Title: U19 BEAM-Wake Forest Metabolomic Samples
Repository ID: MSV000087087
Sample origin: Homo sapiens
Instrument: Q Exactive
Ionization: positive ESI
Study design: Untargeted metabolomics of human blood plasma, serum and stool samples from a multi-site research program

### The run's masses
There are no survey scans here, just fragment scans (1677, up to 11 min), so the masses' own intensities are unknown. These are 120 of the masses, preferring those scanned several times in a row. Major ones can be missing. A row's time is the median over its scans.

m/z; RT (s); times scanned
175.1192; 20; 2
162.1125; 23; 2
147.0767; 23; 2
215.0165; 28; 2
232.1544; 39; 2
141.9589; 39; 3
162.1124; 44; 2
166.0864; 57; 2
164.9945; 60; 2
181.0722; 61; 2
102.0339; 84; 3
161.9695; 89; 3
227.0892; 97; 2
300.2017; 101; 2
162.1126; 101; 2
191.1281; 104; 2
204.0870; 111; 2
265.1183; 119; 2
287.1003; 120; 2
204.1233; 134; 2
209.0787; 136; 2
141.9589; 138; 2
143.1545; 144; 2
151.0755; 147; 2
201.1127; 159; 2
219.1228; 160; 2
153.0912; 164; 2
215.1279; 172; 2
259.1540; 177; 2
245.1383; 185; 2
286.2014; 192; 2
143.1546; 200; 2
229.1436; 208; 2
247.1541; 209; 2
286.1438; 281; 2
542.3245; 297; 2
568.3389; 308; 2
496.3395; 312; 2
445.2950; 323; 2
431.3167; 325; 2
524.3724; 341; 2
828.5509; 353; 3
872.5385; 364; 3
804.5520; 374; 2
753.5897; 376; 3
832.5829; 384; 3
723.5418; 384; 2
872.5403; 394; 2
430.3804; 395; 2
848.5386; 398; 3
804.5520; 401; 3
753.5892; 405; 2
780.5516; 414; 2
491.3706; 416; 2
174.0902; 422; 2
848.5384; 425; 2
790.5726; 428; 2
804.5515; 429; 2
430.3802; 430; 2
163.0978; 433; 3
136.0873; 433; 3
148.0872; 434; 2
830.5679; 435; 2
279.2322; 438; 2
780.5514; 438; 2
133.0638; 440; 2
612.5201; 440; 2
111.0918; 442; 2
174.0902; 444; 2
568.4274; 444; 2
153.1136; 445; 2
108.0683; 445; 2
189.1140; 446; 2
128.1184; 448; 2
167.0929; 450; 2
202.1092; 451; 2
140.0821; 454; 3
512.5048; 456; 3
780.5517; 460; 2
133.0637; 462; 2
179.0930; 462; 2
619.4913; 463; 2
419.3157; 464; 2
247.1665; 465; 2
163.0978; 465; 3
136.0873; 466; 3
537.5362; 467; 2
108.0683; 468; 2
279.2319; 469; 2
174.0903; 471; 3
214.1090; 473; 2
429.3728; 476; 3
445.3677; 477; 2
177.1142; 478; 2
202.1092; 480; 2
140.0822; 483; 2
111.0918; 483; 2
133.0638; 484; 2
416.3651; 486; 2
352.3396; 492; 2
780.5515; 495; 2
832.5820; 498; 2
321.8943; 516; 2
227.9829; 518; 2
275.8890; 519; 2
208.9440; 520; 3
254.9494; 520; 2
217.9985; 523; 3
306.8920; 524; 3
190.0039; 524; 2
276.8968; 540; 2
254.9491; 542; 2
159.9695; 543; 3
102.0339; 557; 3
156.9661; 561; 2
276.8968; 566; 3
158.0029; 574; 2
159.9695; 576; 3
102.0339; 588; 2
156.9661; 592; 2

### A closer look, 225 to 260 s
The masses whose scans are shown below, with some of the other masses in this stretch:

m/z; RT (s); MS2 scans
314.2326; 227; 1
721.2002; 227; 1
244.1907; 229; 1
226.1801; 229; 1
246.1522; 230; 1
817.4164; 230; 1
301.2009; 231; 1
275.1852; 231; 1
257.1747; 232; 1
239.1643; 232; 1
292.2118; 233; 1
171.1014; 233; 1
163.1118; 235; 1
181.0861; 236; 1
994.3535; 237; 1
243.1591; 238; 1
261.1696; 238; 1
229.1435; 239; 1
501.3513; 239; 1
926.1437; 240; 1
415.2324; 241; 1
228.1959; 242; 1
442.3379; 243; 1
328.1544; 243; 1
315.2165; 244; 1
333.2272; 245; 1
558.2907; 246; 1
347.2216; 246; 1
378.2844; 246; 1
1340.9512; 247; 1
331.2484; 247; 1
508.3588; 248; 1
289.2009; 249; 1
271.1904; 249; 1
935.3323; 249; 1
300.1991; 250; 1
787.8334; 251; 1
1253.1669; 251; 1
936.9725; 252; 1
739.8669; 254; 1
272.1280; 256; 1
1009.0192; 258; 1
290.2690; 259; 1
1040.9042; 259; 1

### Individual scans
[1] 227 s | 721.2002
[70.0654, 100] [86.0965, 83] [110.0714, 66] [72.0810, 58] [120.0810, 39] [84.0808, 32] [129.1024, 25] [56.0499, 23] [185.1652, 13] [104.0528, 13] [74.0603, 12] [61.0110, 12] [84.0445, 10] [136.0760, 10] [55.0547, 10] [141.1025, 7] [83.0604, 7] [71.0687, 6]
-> By mass alone: 120.0810 C8H10N+, 110.0714 C5H8N3+, 86.0965 C5H12N+, 72.0810 C4H10N+, 70.0654 C4H8N+. Often a marker: 120.0810 (phenylalanine immonium), 110.0714 (histidine immonium), 86.0965 (leucine or isoleucine immonium); isomers are possible. Candidate ion formulas, none certain: C35H37N4O9S2+, score 0.12. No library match.

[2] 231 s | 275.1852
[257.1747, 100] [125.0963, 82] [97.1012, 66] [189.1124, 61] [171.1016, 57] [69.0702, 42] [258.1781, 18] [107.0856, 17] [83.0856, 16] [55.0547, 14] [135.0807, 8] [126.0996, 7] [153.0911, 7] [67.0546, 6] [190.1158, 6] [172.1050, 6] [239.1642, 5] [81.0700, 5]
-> Peaks explained: 257.1747 C14H25O4+, 189.1124 C9H17O4+, 171.1016 C9H15O3+, 125.0963 C8H13O+, 97.1012 C7H13+, 69.0702 C5H9+. Likely formula C14H26O5 ([M+H]+, ion C14H27O5+). Likely class: Hydroxy acids and derivatives.

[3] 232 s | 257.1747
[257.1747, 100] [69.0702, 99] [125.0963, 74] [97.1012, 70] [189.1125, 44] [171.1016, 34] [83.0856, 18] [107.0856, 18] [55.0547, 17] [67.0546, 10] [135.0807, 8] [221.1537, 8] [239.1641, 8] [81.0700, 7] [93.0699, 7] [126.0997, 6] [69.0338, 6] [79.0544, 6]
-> Elutes with scan 2, and together they fit one molecule, C14H26O5, as [M+H]+ there and [M+H-H2O]+ here. So this ion is probably C14H25O4+.

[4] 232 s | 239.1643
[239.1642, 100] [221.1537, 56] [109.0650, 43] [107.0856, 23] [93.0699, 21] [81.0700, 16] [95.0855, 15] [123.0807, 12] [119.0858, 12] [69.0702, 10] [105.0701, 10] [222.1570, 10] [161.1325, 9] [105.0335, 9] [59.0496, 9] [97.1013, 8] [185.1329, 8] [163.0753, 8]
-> Comes out with scan 2, and together they fit one molecule, C14H26O5, as [M+H]+ there and [M+H-2H2O]+ here. That would make the ion C14H23O3+.

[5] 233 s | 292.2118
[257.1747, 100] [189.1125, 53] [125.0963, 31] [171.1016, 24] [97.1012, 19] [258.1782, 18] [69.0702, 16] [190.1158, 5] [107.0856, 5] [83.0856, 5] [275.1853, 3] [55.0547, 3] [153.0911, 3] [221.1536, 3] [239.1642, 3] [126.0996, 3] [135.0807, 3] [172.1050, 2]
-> Comes out with scan 2, and the two masses fit one molecule, C14H26O5, as [M+H]+ there and [M+NH4]+ here. Neutral losses: H2O + NH3 to 257.1747. Fragment formulas: 257.1747 C14H25O4+, 189.1125 C9H17O4+, 125.0963 C8H13O+, 107.0856 C8H11+, 97.1012 C7H13+, 69.0702 C5H9+. Tentatively neopentyl glycol azelate, CC(C)(CO)COC(=O)CCCCCCCC(=O)O (C14H26O5, [M+NH4]+). Likely class: Hydroxy acids and derivatives.
Chance of each structure for C14H26O5 [M+NH4]+: neopentyl glycol azelate, CC(C)(CO)COC(=O)CCCCCCCC(=O)O 0.54 | 9-(5-hydroxypentoxy)-9-oxononanoic acid, O=C(O)CCCCCCCC(=O)OCCCCCO 0.04 | something else 0.42

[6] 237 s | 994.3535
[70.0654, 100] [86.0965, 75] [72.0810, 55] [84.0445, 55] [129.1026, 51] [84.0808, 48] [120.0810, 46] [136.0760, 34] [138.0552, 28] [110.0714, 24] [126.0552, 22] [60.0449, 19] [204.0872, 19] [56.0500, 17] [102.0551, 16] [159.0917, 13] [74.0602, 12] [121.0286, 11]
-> By mass alone: 129.1026 C6H13N2O+, 86.0965 C5H12N+, 84.0445 C4H6NO+, 72.0810 C4H10N+, 70.0654 C4H8N+. Often a marker: 86.0965 (leucine or isoleucine immonium), 84.0445 (glutamate or glutamine fragment), 70.0654 (proline immonium); isomers are possible. No confident formula. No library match.

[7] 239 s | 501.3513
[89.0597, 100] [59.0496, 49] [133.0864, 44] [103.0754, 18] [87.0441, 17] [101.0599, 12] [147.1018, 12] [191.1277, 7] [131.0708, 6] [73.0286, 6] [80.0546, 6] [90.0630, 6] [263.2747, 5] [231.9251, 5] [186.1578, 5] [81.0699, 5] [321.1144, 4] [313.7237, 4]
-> By mass alone: 133.0864 C6H13O3+, 103.0754 C5H11O2+, 89.0597 C4H9O2+, 87.0441 C4H7O2+, 59.0496 C3H7O+. Often a marker: 133.0864 (polyethylene glycol unit), 89.0597 (polyethylene glycol unit); isomers are possible. No confident formula. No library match.

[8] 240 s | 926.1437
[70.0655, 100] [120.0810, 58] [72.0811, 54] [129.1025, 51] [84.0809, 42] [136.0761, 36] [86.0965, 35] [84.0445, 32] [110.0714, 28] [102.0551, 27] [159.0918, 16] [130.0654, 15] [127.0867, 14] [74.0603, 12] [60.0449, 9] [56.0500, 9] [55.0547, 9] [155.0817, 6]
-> By mass alone: 129.1025 C6H13N2O+, 120.0810 C8H10N+, 84.0809 C5H10N+, 72.0811 C4H10N+, 70.0655 C4H8N+. Often a marker: 120.0810 (phenylalanine immonium), 84.0809 (lysine or pipecolate immonium), 70.0655 (proline immonium); isomers are possible. No confident formula. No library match.

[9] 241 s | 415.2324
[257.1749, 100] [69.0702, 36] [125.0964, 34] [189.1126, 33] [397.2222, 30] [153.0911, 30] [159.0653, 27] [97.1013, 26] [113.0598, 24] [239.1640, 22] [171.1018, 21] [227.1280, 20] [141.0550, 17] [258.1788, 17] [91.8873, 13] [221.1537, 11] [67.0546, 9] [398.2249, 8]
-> Peaks explained: 397.2222 C21H33O7+, 257.1749 C14H25O4+, 189.1126 C9H17O4+, 153.0911 C9H13O2+, 125.0964 C8H13O+, 69.0702 C5H9+. Composition C21H35O8+; not identified further.

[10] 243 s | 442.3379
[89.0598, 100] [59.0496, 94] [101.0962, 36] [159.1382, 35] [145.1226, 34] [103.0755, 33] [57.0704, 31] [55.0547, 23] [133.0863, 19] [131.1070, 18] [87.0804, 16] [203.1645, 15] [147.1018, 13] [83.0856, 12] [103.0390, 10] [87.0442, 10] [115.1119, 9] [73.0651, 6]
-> Assigned product ions: 89.0598 C4H9O2+, 59.0496 C3H7O+. Likely formula C21H44O8 ([M+NH4]+, ion C21H48NO8+). Likely class: Organooxygen compounds.
Chance of each structure for C21H44O8 [M+NH4]+: CCCCOCCOCCOCCOCCOCCOCCOCCOCCC (in silico) 0.07 | CCCCOCCOCCOCCOCCOCCOCCOCCOC(C)C 0.05 | something else 0.88

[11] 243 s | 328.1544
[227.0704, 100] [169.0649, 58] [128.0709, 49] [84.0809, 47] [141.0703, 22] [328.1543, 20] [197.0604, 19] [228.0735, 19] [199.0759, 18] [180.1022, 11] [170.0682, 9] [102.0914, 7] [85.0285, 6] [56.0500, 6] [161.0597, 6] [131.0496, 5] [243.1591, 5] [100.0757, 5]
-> Assigned ions: 227.0704 C14H11O3+, 169.0649 C12H9O+, 128.0709 C6H10NO2+. Likely formula C19H21NO4 ([M+H]+, ion C19H22NO4+).

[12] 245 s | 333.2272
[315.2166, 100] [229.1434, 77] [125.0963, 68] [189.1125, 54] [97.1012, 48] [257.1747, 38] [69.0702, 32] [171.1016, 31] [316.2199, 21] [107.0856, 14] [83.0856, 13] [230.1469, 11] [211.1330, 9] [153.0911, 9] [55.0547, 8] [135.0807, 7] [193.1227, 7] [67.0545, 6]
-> Assigned ions: 315.2166 C17H31O5+, 257.1747 C14H25O4+, 229.1434 C12H21O4+, 189.1125 C9H17O4+, 125.0963 C8H13O+, 97.1012 C7H13+. Likely formula C17H32O6 ([M+H]+, ion C17H33O6+). Likely class: Fatty Acyls.

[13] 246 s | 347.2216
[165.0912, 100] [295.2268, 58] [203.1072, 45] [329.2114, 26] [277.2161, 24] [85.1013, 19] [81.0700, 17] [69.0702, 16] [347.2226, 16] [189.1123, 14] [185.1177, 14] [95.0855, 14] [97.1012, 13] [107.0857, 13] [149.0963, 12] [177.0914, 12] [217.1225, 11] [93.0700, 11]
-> Composition C21H31O4+; not identified further.

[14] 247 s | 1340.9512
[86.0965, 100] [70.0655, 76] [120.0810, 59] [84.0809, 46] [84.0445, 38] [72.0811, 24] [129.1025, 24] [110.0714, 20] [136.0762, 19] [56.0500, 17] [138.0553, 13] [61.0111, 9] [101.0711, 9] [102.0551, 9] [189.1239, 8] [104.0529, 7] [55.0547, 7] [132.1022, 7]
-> By mass alone: 120.0810 C8H10N+, 86.0965 C5H12N+, 84.0809 C5H10N+, 84.0445 C4H6NO+, 70.0655 C4H8N+. Often a marker: 120.0810 (phenylalanine immonium), 86.0965 (leucine or isoleucine immonium), 84.0809 (lysine or pipecolate immonium); isomers are possible. No confident formula. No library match.

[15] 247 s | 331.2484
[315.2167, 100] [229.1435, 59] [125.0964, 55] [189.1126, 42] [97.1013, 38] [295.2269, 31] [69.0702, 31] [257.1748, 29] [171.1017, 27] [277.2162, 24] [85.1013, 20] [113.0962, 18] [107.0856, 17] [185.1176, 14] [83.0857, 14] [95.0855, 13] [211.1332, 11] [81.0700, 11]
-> Assigned ions: 315.2167 C17H31O5+, 295.2269 C18H31O3+, 229.1435 C12H21O4+, 189.1126 C9H17O4+, 125.0964 C8H13O+, 97.1013 C7H13+. Likely formula C18H34O5 ([M+H]+, ion C18H35O5+).

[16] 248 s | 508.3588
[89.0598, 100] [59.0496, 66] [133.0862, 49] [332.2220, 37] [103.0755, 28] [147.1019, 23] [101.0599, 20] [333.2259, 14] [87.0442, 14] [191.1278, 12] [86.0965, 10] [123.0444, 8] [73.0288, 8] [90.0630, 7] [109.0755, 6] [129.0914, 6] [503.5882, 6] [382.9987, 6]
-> By mass alone: 147.1019 C7H15O3+, 133.0862 C6H13O3+, 103.0755 C5H11O2+, 89.0598 C4H9O2+, 59.0496 C3H7O+. Often a marker: 133.0862 (polyethylene glycol unit), 89.0598 (polyethylene glycol unit); isomers are possible. No confident formula. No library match.

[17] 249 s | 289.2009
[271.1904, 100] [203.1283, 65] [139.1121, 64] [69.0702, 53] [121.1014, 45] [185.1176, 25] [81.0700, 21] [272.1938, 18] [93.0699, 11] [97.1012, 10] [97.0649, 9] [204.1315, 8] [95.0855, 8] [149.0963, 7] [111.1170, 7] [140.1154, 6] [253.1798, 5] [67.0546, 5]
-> Neutral losses: H2O to 271.1904. Tentatively neopentyl glycol sebacate, CC(C)(CO)COC(=O)CCCCCCCCC(=O)O (C15H28O5, [M+H]+).
Chance of each structure for C15H28O5 [M+H]+: neopentyl glycol sebacate, CC(C)(CO)COC(=O)CCCCCCCCC(=O)O 0.51 | 10-(5-hydroxypentoxy)-10-oxodecanoic acid, O=C(O)CCCCCCCCC(=O)OCCCCCO 0.04 | 10-(4-hydroxypentoxy)-10-oxodecanoic acid, CC(O)CCCOC(=O)CCCCCCCCC(=O)O 0.04 | something else 0.41

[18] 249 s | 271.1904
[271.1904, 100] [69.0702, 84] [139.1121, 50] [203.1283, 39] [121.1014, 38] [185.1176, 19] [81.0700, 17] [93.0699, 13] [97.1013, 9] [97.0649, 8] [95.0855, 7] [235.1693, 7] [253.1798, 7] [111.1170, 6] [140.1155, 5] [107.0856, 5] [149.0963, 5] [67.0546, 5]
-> Elutes with scan 17, and the two masses fit one molecule, C15H28O5, as [M+H]+ there and [M+H-H2O]+ here. That would make the ion C15H27O4+.

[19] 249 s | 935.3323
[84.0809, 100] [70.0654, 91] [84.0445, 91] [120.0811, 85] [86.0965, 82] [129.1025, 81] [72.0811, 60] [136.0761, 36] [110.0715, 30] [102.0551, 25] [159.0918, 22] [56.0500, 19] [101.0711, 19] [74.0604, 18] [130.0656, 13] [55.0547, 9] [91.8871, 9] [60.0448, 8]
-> By mass alone: 120.0811 C8H10N+, 86.0965 C5H12N+, 84.0809 C5H10N+, 84.0445 C4H6NO+, 70.0654 C4H8N+. Often a marker: 120.0811 (phenylalanine immonium), 86.0965 (leucine or isoleucine immonium), 84.0809 (lysine or pipecolate immonium); isomers are possible. No confident formula. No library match.

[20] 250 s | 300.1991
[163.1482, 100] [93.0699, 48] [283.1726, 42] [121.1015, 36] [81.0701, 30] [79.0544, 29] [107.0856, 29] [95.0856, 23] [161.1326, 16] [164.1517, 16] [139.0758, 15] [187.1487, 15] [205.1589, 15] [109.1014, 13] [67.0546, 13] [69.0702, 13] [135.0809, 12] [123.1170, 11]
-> Composition C16H30NO2S+; not identified further.

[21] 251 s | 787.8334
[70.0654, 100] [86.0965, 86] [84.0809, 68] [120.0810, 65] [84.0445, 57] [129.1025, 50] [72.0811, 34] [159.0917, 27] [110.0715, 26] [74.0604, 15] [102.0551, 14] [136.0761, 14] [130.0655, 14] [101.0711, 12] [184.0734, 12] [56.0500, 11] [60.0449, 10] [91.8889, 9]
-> By mass alone: 120.0810 C8H10N+, 86.0965 C5H12N+, 84.0809 C5H10N+, 84.0445 C4H6NO+, 70.0654 C4H8N+. Often a marker: 120.0810 (phenylalanine immonium), 84.0809 (lysine or pipecolate immonium), 84.0445 (glutamate or glutamine fragment); isomers are possible. No confident formula. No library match.

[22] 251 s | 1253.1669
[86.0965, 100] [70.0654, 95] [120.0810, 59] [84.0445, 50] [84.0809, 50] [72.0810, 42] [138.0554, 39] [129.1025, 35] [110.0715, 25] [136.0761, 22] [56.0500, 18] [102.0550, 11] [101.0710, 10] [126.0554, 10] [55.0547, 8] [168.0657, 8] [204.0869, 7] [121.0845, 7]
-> By mass alone: 120.0810 C8H10N+, 86.0965 C5H12N+, 84.0809 C5H10N+, 84.0445 C4H6NO+, 70.0654 C4H8N+. Often a marker: 120.0810 (phenylalanine immonium), 86.0965 (leucine or isoleucine immonium), 84.0809 (lysine or pipecolate immonium); isomers are possible. No confident formula. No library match.

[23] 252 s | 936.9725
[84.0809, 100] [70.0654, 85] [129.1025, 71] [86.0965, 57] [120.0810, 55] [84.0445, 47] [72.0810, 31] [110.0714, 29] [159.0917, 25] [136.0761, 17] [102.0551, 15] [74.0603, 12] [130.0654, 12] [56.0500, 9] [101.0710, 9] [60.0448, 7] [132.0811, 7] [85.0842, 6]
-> By mass alone: 129.1025 C6H13N2O+, 120.0810 C8H10N+, 86.0965 C5H12N+, 84.0809 C5H10N+, 70.0654 C4H8N+. Often a marker: 120.0810 (phenylalanine immonium), 86.0965 (leucine or isoleucine immonium), 84.0809 (lysine or pipecolate immonium); isomers are possible. No confident formula. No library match.

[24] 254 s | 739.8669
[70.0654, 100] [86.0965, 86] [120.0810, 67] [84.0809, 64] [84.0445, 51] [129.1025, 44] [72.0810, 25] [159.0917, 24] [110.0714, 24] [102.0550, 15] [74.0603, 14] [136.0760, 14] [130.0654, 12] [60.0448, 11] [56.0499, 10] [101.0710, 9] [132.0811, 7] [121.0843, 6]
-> By mass alone: 120.0810 C8H10N+, 86.0965 C5H12N+, 84.0809 C5H10N+, 84.0445 C4H6NO+, 70.0654 C4H8N+. Often a marker: 120.0810 (phenylalanine immonium), 86.0965 (leucine or isoleucine immonium), 84.0809 (lysine or pipecolate immonium); isomers are possible. No confident formula. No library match.

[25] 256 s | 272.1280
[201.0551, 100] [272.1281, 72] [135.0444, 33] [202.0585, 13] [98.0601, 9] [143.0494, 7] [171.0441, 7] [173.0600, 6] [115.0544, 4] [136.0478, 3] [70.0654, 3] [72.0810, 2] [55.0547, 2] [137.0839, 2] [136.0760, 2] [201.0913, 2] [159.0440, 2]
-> Losses: C4H9N (pyrrolidine) to 201.0551. Neutral formula C16H17NO3 ([M+H]+); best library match Piperyline, SMILES O=C(C=CC=Cc1ccc2c(c1)OCO2)N1CCCC1. Compound class: Organoheterocyclic compounds / Benzodioxoles.

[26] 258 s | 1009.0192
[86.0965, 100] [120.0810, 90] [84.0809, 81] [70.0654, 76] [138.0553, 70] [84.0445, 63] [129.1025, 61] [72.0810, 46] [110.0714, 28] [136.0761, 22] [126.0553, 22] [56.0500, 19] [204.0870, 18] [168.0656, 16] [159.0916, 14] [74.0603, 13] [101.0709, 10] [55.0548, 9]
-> By mass alone: 138.0553 C7H8NO2+, 120.0810 C8H10N+, 86.0965 C5H12N+, 84.0809 C5H10N+, 70.0654 C4H8N+. Often a marker: 120.0810 (phenylalanine immonium), 86.0965 (leucine or isoleucine immonium), 84.0809 (lysine or pipecolate immonium); isomers are possible. No confident formula. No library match.

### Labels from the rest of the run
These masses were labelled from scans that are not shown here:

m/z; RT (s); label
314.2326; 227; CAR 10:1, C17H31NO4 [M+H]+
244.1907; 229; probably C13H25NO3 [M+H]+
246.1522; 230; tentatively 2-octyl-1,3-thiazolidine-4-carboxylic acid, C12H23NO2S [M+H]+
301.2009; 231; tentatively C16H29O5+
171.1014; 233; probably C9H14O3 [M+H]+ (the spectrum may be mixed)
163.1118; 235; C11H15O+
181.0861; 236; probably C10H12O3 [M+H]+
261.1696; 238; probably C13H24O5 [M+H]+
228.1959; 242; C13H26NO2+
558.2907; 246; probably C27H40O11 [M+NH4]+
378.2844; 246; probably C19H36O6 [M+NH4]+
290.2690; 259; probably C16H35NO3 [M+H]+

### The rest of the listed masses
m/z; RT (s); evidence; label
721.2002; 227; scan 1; unknown
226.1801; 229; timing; probably [M+H-H2O]+ of the molecule that gives 244.1907 (C13H25NO3)
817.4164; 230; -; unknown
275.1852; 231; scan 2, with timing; probably [M+H]+ of the molecule that gives 292.2118 (tentatively neopentyl glycol azelate), usually a lab contaminant
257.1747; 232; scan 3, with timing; probably [M+H-H2O]+ of the molecule that gives 292.2118 (tentatively neopentyl glycol azelate), usually a lab contaminant
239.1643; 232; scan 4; C14H23O3+
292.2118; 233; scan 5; tentatively neopentyl glycol azelate, C14H26O5 [M+NH4]+, usually a lab contaminant
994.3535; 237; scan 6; unknown
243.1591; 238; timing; probably [M+H-H2O]+ of the molecule that gives 261.1696 (C13H24O5)
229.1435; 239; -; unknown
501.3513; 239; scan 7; unknown
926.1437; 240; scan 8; unknown
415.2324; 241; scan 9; C21H35O8+
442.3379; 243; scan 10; probably C21H44O8 [M+NH4]+
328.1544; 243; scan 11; probably C19H21NO4 [M+H]+
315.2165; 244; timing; probably [M+H-H2O]+ of the molecule that gives 333.2272 (C17H32O6)
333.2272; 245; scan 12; probably C17H32O6 [M+H]+
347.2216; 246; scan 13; C21H31O4+
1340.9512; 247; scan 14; unknown
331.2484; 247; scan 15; probably C18H34O5 [M+H]+
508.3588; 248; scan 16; unknown
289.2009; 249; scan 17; tentatively neopentyl glycol sebacate, C15H28O5 [M+H]+, usually a lab contaminant
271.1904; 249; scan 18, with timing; probably [M+H-H2O]+ of the molecule that gives 289.2009 (tentatively neopentyl glycol sebacate), usually a lab contaminant
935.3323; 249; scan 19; unknown
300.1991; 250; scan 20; C16H30NO2S+
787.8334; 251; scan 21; unknown
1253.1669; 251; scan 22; unknown
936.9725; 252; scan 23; unknown
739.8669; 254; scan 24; unknown
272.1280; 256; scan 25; putatively Piperyline, C16H17NO3 [M+H]+
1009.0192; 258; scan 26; unknown
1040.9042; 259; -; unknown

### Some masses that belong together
- At 229 s, 2 masses probably come from one molecule, C13H25NO3: 244.1907 [M+H]+ and 226.1801 [M+H-H2O]+.
- At 233 s, 3 masses probably come from one molecule, tentatively neopentyl glycol azelate (C14H26O5), usually a lab contaminant: 292.2118 [M+NH4]+, 275.1852 [M+H]+ and 257.1747 [M+H-H2O]+.
- At 238 s, 2 masses probably come from one molecule, C13H24O5: 261.1696 [M+H]+ and 243.1591 [M+H-H2O]+.
- At 245 s, 2 masses probably come from one molecule, C17H32O6: 333.2272 [M+H]+ and 315.2165 [M+H-H2O]+.
- At 249 s, 2 masses probably come from one molecule, tentatively neopentyl glycol sebacate (C15H28O5), usually a lab contaminant: 289.2009 [M+H]+ and 271.1904 [M+H-H2O]+.